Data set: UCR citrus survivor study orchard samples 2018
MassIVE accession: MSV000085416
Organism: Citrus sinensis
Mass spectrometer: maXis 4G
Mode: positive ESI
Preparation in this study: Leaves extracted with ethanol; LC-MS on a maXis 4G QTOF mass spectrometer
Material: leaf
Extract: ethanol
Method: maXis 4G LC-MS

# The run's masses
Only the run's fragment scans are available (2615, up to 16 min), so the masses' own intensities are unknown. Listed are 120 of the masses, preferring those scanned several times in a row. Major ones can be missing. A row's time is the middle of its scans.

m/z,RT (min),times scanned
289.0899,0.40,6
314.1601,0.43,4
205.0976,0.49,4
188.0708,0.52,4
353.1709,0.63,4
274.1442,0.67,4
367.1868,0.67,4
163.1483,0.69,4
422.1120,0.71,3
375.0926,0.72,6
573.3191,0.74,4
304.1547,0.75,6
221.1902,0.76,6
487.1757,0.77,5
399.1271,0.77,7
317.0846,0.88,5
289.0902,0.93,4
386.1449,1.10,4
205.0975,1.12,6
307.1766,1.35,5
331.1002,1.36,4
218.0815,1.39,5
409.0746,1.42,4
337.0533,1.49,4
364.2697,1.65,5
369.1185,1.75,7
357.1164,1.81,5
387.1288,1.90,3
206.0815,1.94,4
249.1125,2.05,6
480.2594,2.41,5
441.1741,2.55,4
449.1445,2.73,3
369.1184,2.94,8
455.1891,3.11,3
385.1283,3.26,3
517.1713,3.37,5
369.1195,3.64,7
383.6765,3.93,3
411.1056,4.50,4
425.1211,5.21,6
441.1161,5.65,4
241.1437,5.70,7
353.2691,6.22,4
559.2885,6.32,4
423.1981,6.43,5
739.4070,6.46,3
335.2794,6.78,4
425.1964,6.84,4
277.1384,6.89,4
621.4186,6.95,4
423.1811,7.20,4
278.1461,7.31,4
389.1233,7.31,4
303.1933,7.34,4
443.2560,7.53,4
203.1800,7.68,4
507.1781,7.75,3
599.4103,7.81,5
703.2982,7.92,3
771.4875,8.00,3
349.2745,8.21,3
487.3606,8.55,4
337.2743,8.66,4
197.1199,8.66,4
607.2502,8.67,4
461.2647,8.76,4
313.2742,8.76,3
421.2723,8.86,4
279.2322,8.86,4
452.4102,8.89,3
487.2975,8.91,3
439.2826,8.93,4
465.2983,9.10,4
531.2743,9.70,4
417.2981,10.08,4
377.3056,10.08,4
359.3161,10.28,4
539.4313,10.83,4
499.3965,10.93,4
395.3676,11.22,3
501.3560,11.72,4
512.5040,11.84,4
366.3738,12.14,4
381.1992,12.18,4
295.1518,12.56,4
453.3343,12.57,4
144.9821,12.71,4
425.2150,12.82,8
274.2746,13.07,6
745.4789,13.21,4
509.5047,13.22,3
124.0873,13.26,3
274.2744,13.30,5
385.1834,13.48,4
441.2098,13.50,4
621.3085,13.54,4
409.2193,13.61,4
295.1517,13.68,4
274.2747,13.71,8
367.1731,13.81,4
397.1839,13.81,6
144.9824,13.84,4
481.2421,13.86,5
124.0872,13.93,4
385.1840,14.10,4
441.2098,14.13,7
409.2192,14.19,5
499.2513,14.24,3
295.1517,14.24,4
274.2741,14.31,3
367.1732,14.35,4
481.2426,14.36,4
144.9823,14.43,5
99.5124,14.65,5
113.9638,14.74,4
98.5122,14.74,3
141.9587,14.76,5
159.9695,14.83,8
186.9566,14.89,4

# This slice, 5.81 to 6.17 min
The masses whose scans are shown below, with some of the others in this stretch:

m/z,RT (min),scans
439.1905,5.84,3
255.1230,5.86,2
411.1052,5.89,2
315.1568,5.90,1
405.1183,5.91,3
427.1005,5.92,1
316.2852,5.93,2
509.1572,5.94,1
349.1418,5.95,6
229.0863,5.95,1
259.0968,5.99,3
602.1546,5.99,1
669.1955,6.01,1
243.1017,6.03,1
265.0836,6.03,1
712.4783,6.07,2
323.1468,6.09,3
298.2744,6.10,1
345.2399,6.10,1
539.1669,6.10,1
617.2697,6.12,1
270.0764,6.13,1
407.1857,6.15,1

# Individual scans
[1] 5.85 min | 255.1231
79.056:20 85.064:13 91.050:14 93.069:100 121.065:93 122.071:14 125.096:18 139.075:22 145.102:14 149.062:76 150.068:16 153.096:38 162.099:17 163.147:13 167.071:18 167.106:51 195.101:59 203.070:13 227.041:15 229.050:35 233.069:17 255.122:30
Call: Ion formula probably C13H19O5+.
Ranked candidates for C13H18O5 [M+H]+:
- CCOC(=O)C=CCC1(C(=O)OC)CCCC1=O 5%
- CCOC(=O)C12CCC=C1OC(C(=O)OC)C2C 4%
- ethyl 4-acetyloxy-8-oxobicyclo[3.2.1]octane-1-carboxylate, CCOC(=O)C12CCC(OC(C)=O)C(CC1)C2=O 4%
- none of these 87%
Peak formulas, by exact mass:
- 93.069 = C7H9+
- 121.065 = C8H9O+
- 125.096 = C8H13O+
- 139.075 = C8H11O2+
- 145.102 = C11H13+
- 167.071 = C9H11O3+
- 167.106 = C10H15O2+
- 195.101 = C11H15O3+
- 203.070 = C12H11O3+
- 255.122 = precursor

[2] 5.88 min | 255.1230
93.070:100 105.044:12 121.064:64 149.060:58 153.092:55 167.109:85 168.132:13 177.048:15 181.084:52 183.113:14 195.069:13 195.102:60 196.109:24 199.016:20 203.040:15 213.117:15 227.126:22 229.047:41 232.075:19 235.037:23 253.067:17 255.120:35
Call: Ion formula probably C13H19O5+.

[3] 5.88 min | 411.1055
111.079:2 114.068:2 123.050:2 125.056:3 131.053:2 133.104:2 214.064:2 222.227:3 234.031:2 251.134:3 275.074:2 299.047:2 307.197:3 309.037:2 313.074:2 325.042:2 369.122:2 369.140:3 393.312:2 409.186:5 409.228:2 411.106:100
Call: Ion formula probably C20H20NaO8+. This scan alone may not settle the call.

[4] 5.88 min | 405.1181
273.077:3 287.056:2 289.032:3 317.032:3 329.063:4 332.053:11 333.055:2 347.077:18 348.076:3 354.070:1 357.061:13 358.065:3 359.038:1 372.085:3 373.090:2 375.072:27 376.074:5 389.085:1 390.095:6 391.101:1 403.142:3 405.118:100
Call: C20H21O9+; most likely C20H20O9 as [M+H]+. No structure assigned. Likely class: Flavonoids.
Ranked candidates for C20H20O9 [M+H]+:
- COc1ccc(-c2oc3c(OC)c(OC)c(O)c(O)c3c(=O)c2OC)cc1OC 16%
- 5,7-Dihydroxy-3,6,8,3',4'-pentamethoxyflavone, COc1ccc(-c2oc3c(OC)c(O)c(OC)c(O)c3c(=O)c2OC)cc1OC 11%
- 3,5-dihydroxy-6,7,8,3',4'-pentamethoxyflavone, COc1ccc(-c2oc3c(OC)c(OC)c(OC)c(O)c3c(=O)c2O)cc1OC 4%
- none of these 69%
Peak formulas, by exact mass:
- 287.056 = C15H11O6+
- 332.053 = C16H12O8+•
- 347.077 = C17H15O8+
- 357.061 = C18H13O8+
- 372.085 = C19H16O8+•
- 375.072 = C18H15O9+
- 389.085 = C19H17O9+
- 390.095 = C19H18O9+•
- 405.118 = precursor

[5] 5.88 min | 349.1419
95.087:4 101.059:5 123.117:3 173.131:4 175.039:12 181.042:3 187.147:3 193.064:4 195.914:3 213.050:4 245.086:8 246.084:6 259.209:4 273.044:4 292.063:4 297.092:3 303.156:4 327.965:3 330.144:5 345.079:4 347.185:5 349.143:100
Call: Ion formula C20H22NaO4+; adduct and structure open. Another ion of the same compound would help confirm this.

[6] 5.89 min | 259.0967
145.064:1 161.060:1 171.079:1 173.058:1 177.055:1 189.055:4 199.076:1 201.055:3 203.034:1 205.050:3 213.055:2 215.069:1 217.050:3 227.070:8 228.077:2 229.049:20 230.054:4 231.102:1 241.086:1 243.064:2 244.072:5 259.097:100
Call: Ion formula C15H15O4+; adduct and structure open. Likely class: Coumarins and derivatives.
Peak formulas, by exact mass:
- 145.064 = C10H9O+
- 161.060 = C10H9O2+
- 177.055 = C10H9O3+
- 189.055 = C11H9O3+
- 199.076 = C13H11O2+
- 201.055 = C12H9O3+
- 203.034 = C11H7O4+
- 205.050 = C11H9O4+
- 213.055 = C13H9O3+
- 217.050 = C12H9O4+
- 227.070 = C14H11O3+
- 229.049 = C13H9O4+
- 231.102 = C14H15O3+
- 241.086 = C15H13O3+
- 259.097 = precursor

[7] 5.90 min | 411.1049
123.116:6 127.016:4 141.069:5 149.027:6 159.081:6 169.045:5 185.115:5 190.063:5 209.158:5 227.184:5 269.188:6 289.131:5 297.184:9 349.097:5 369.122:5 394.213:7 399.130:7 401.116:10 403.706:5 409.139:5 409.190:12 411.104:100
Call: Ion formula probably C20H20NaO8+. This scan alone may not settle the call.

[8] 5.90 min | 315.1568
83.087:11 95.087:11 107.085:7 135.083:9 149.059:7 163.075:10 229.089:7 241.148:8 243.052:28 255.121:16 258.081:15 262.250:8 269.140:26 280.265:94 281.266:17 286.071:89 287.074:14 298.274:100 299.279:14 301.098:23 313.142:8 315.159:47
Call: Low-mass fragments fit 107.085 C8H11+.

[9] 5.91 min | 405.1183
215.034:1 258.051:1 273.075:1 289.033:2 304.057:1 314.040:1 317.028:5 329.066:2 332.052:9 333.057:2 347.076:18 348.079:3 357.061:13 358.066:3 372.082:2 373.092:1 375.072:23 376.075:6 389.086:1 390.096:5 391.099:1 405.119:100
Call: C20H21O9+; most likely C20H20O9 as [M+H]+. No structure assigned. Likely class: Flavonoids.
Ranked candidates for C20H20O9 [M+H]+:
- COc1ccc(-c2oc3c(OC)c(OC)c(O)c(O)c3c(=O)c2OC)cc1OC 16%
- 5,7-Dihydroxy-3,6,8,3',4'-pentamethoxyflavone, COc1ccc(-c2oc3c(OC)c(O)c(OC)c(O)c3c(=O)c2OC)cc1OC 11%
- 3,5-dihydroxy-6,7,8,3',4'-pentamethoxyflavone, COc1ccc(-c2oc3c(OC)c(OC)c(OC)c(O)c3c(=O)c2O)cc1OC 4%
- none of these 69%
Peak formulas, by exact mass:
- 273.075 = C15H13O5+
- 329.066 = C17H13O7+
- 332.052 = C16H12O8+•
- 347.076 = C17H15O8+
- 357.061 = C18H13O8+
- 373.092 = C19H17O8+
- 375.072 = C18H15O9+
- 389.086 = C19H17O9+
- 390.096 = C19H18O9+•
- 405.119 = precursor

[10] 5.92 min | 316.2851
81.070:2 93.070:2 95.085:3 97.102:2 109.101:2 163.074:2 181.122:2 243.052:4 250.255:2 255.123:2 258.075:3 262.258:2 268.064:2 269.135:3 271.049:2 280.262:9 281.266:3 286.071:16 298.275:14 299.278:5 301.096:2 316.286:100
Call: C18H38NO3+; most likely C18H37NO3 as [M+H]+. No structure assigned.

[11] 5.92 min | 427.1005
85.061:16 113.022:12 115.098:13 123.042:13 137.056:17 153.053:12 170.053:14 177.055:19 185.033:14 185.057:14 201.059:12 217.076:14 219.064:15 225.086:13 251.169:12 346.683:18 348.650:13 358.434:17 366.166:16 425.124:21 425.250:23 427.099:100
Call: Elutes with scan 4, and together they fit one molecule, C20H20O9, as [M+H]+ there and [M+Na]+ here. That would make the ion C20H20NaO9+.

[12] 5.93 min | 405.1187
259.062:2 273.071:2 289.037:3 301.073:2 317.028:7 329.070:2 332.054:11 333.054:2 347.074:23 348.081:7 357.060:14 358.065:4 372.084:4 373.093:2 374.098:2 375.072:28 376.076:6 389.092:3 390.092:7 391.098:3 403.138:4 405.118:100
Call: C20H21O9+; most likely C20H20O9 as [M+H]+. No structure assigned. Likely class: Flavonoids. This scan alone may not settle the call.
Ranked candidates for C20H20O9 [M+H]+:
- 3,5-dihydroxy-6,7,8,3',4'-pentamethoxyflavone, COc1ccc(-c2oc3c(OC)c(OC)c(OC)c(O)c3c(=O)c2O)cc1OC 12%
- 5,4'-Dihydroxy-3,6,7,8,3'-pentamethoxyflavone, COc1cc(-c2oc3c(OC)c(OC)c(OC)c(O)c3c(=O)c2OC)ccc1O 5%
- COc1ccc(-c2oc3c(OC)c(OC)c(O)c(O)c3c(=O)c2OC)cc1OC 4%
- 5,3'-dihydroxy-3,6,7,8,4'-pentamethoxyflavone, COc1ccc(-c2oc3c(OC)c(OC)c(OC)c(O)c3c(=O)c2OC)cc1O 3%
- COc1cc(-c2oc3c(OC)c(OC)c(O)c(OC)c3c(=O)c2OC)ccc1O 3%
- none of these 73%
Peak formulas, by exact mass:
- 317.028 = C15H9O8+
- 332.054 = C16H12O8+•
- 357.060 = C18H13O8+
- 372.084 = C19H16O8+•
- 373.093 = C19H17O8+
- 375.072 = C18H15O9+
- 405.118 = precursor

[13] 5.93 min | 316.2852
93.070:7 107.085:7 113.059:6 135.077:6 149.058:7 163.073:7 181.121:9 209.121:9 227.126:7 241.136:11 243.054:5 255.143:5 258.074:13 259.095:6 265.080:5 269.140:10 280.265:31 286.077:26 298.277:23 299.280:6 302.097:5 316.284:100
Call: Ion formula probably C18H38NO3+.

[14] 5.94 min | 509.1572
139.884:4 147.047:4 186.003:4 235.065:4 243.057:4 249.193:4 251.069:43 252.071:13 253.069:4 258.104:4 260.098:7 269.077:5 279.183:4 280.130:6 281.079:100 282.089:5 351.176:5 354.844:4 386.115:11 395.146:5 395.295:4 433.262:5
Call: C29H26NaO7+; most likely C29H26O7 as [M+Na]+. No structure assigned. This scan alone may not settle the call.
Peak formulas, by exact mass:
- 251.069 = C14H12NaO3+
- 281.079 = C15H14NaO4+
- 351.176 = C26H23O+
- 386.115 = C24H18O5+•

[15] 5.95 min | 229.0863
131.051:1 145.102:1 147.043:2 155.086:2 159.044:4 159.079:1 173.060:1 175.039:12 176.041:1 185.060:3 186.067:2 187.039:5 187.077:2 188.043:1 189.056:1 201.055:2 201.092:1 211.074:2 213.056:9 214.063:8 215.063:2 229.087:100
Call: C14H13O3+; most likely C14H12O3 as [M+H]+. No structure assigned.
Ranked candidates for C14H12O3 [M+H]+:
- Seselin, CC1(C)C=Cc2c(ccc3ccc(=O)oc23)O1 19%
- Xanthyletin, CC1(C)C=Cc2cc3ccc(=O)oc3cc2O1 11%
- none of these 70%
Peak formulas, by exact mass:
- 145.102 = C11H13+
- 147.043 = C9H7O2+
- 155.086 = C12H11+
- 159.044 = C10H7O2+
- 173.060 = C11H9O2+
- 175.039 = C10H7O3+
- 185.060 = C12H9O2+
- 186.067 = C12H10O2+•
- 187.039 = C11H7O3+
- 201.055 = C12H9O3+
- 214.063 = C13H10O3+•
- 229.087 = precursor

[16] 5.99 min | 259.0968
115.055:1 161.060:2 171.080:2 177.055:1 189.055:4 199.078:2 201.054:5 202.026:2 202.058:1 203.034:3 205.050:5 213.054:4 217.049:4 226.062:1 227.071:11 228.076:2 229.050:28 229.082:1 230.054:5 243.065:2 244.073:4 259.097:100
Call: Ion formula C15H15O4+; adduct and structure open. Likely class: Coumarins and derivatives.
Peak formulas, by exact mass:
- 115.055 = C9H7+
- 161.060 = C10H9O2+
- 171.080 = C12H11O+
- 177.055 = C10H9O3+
- 189.055 = C11H9O3+
- 201.054 = C12H9O3+
- 203.034 = C11H7O4+
- 205.050 = C11H9O4+
- 217.049 = C12H9O4+
- 227.071 = C14H11O3+
- 229.050 = C13H9O4+
- 243.065 = C14H11O4+
- 244.073 = C14H12O4+•
- 259.097 = precursor

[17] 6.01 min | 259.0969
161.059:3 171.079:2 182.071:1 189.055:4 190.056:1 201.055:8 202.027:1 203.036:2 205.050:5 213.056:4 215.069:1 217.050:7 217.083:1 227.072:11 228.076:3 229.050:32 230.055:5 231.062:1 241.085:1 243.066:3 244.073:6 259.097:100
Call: C15H15O4+; most likely C15H14O4 as [M+H]+. No structure assigned. Likely class: Coumarins and derivatives.
Ranked candidates for C15H14O4 [M+H]+:
- Xanthoxyletin, COc1c2c(cc3oc(=O)ccc13)OC(C)(C)C=C2 24%
- 5-Methoxyseselin, COc1cc2c(c3oc(=O)ccc13)C=CC(C)(C)O2 7%
- none of these 69%
Peak formulas, by exact mass:
- 161.059 = C10H9O2+
- 189.055 = C11H9O3+
- 201.055 = C12H9O3+
- 205.050 = C11H9O4+
- 213.056 = C13H9O3+
- 217.050 = C12H9O4+
- 229.050 = C13H9O4+
- 241.085 = C15H13O3+
- 244.073 = C14H12O4+•
- 259.097 = precursor

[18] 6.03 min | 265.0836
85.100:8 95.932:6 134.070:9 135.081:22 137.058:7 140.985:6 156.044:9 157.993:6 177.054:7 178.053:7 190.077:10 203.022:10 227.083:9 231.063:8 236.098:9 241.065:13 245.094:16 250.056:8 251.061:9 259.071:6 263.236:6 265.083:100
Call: Ion formula C15H14NaO3+; adduct and structure open. Another ion of the same compound would help confirm this.

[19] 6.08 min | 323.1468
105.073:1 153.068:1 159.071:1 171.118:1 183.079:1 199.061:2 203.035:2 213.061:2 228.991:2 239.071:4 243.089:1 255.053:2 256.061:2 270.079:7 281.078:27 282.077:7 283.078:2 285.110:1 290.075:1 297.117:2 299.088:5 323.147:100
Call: Ion formula probably C15H24NaO6+. Possibly formed in the source.

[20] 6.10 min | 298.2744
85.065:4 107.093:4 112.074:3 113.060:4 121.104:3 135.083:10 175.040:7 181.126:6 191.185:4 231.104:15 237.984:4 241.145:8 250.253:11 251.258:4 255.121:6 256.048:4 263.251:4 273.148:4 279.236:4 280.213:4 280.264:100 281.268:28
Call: C18H36NO2+; most likely C18H35NO2 as [M+H]+. No structure assigned.
Ranked candidates for C18H35NO2 [M+H]+:
- 3-dehydrosphingosine, CCCCCCCCCCCCCC=CC(=O)C(N)CO 4%
- none of these 96%
Peak formulas, by exact mass:
- 250.253 = C17H32N+
- 280.264 = C18H34NO+

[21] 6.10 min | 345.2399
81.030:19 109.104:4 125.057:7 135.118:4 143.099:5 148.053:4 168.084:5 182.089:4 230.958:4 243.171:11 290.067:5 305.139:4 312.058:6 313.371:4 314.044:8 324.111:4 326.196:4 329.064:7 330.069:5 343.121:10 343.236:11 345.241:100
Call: Ion formula probably C20H34NaO3+. This scan alone may not settle the call.

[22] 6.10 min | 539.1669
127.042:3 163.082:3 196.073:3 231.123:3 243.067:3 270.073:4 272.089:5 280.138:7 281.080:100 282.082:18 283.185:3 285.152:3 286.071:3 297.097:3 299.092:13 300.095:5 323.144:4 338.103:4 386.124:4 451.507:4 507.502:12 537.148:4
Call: Ion formula C30H28NaO8+; adduct and structure open. This scan alone may not settle the call.

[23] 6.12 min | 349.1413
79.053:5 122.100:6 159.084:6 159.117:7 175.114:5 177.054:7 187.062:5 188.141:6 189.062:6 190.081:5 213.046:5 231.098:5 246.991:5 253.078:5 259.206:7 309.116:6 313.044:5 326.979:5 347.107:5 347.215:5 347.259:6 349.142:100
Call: Ion formula C20H22NaO4+; adduct and structure open. Another ion of the same compound would help confirm this.

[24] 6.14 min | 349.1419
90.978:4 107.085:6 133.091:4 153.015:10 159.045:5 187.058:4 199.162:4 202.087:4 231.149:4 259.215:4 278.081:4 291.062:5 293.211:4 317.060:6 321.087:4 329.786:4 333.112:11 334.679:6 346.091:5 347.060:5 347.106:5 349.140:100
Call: Ion formula probably C20H22NaO4+. Another ion of the same compound would help confirm this.

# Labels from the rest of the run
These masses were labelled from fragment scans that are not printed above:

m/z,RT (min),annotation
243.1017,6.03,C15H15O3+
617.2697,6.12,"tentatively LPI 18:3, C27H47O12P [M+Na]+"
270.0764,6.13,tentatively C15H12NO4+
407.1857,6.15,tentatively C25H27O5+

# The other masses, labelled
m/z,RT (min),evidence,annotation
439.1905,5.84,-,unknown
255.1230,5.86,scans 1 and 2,tentatively C13H19O5+
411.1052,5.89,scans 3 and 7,tentatively C20H20NaO8+
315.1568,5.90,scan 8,unknown
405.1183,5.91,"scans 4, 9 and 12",probably C20H20O9 [M+H]+
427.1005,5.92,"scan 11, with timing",probably [M+Na]+ of the molecule that gives 405.1183 (C20H20O9)
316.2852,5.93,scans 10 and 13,probably C18H37NO3 [M+H]+
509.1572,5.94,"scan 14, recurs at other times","probably C29H26O7 [M+Na]+ (perhaps background, or a peak's tail)"
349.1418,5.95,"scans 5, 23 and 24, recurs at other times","probably C20H22NaO4+ (perhaps background, or a peak's tail)"
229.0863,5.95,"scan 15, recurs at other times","probably C14H12O3 [M+H]+ (perhaps background, or a peak's tail)"
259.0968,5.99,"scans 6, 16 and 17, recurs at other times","probably C15H14O4 [M+H]+ (perhaps background, or a peak's tail)"
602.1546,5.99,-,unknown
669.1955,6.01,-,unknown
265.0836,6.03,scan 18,probably C15H14NaO3+
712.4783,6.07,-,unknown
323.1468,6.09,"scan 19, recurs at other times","tentatively C15H24NaO6+ (perhaps background, or a peak's tail)"
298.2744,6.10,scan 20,probably C18H35NO2 [M+H]+
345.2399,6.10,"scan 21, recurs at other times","tentatively C20H34NaO3+ (perhaps background, or a peak's tail)"
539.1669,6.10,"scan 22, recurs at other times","probably C30H28NaO8+ (perhaps background, or a peak's tail)"

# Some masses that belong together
- At 5.91 min, 2 masses probably come from one molecule, C20H20O9: 405.1183 [M+H]+ and 427.1005 [M+Na]+.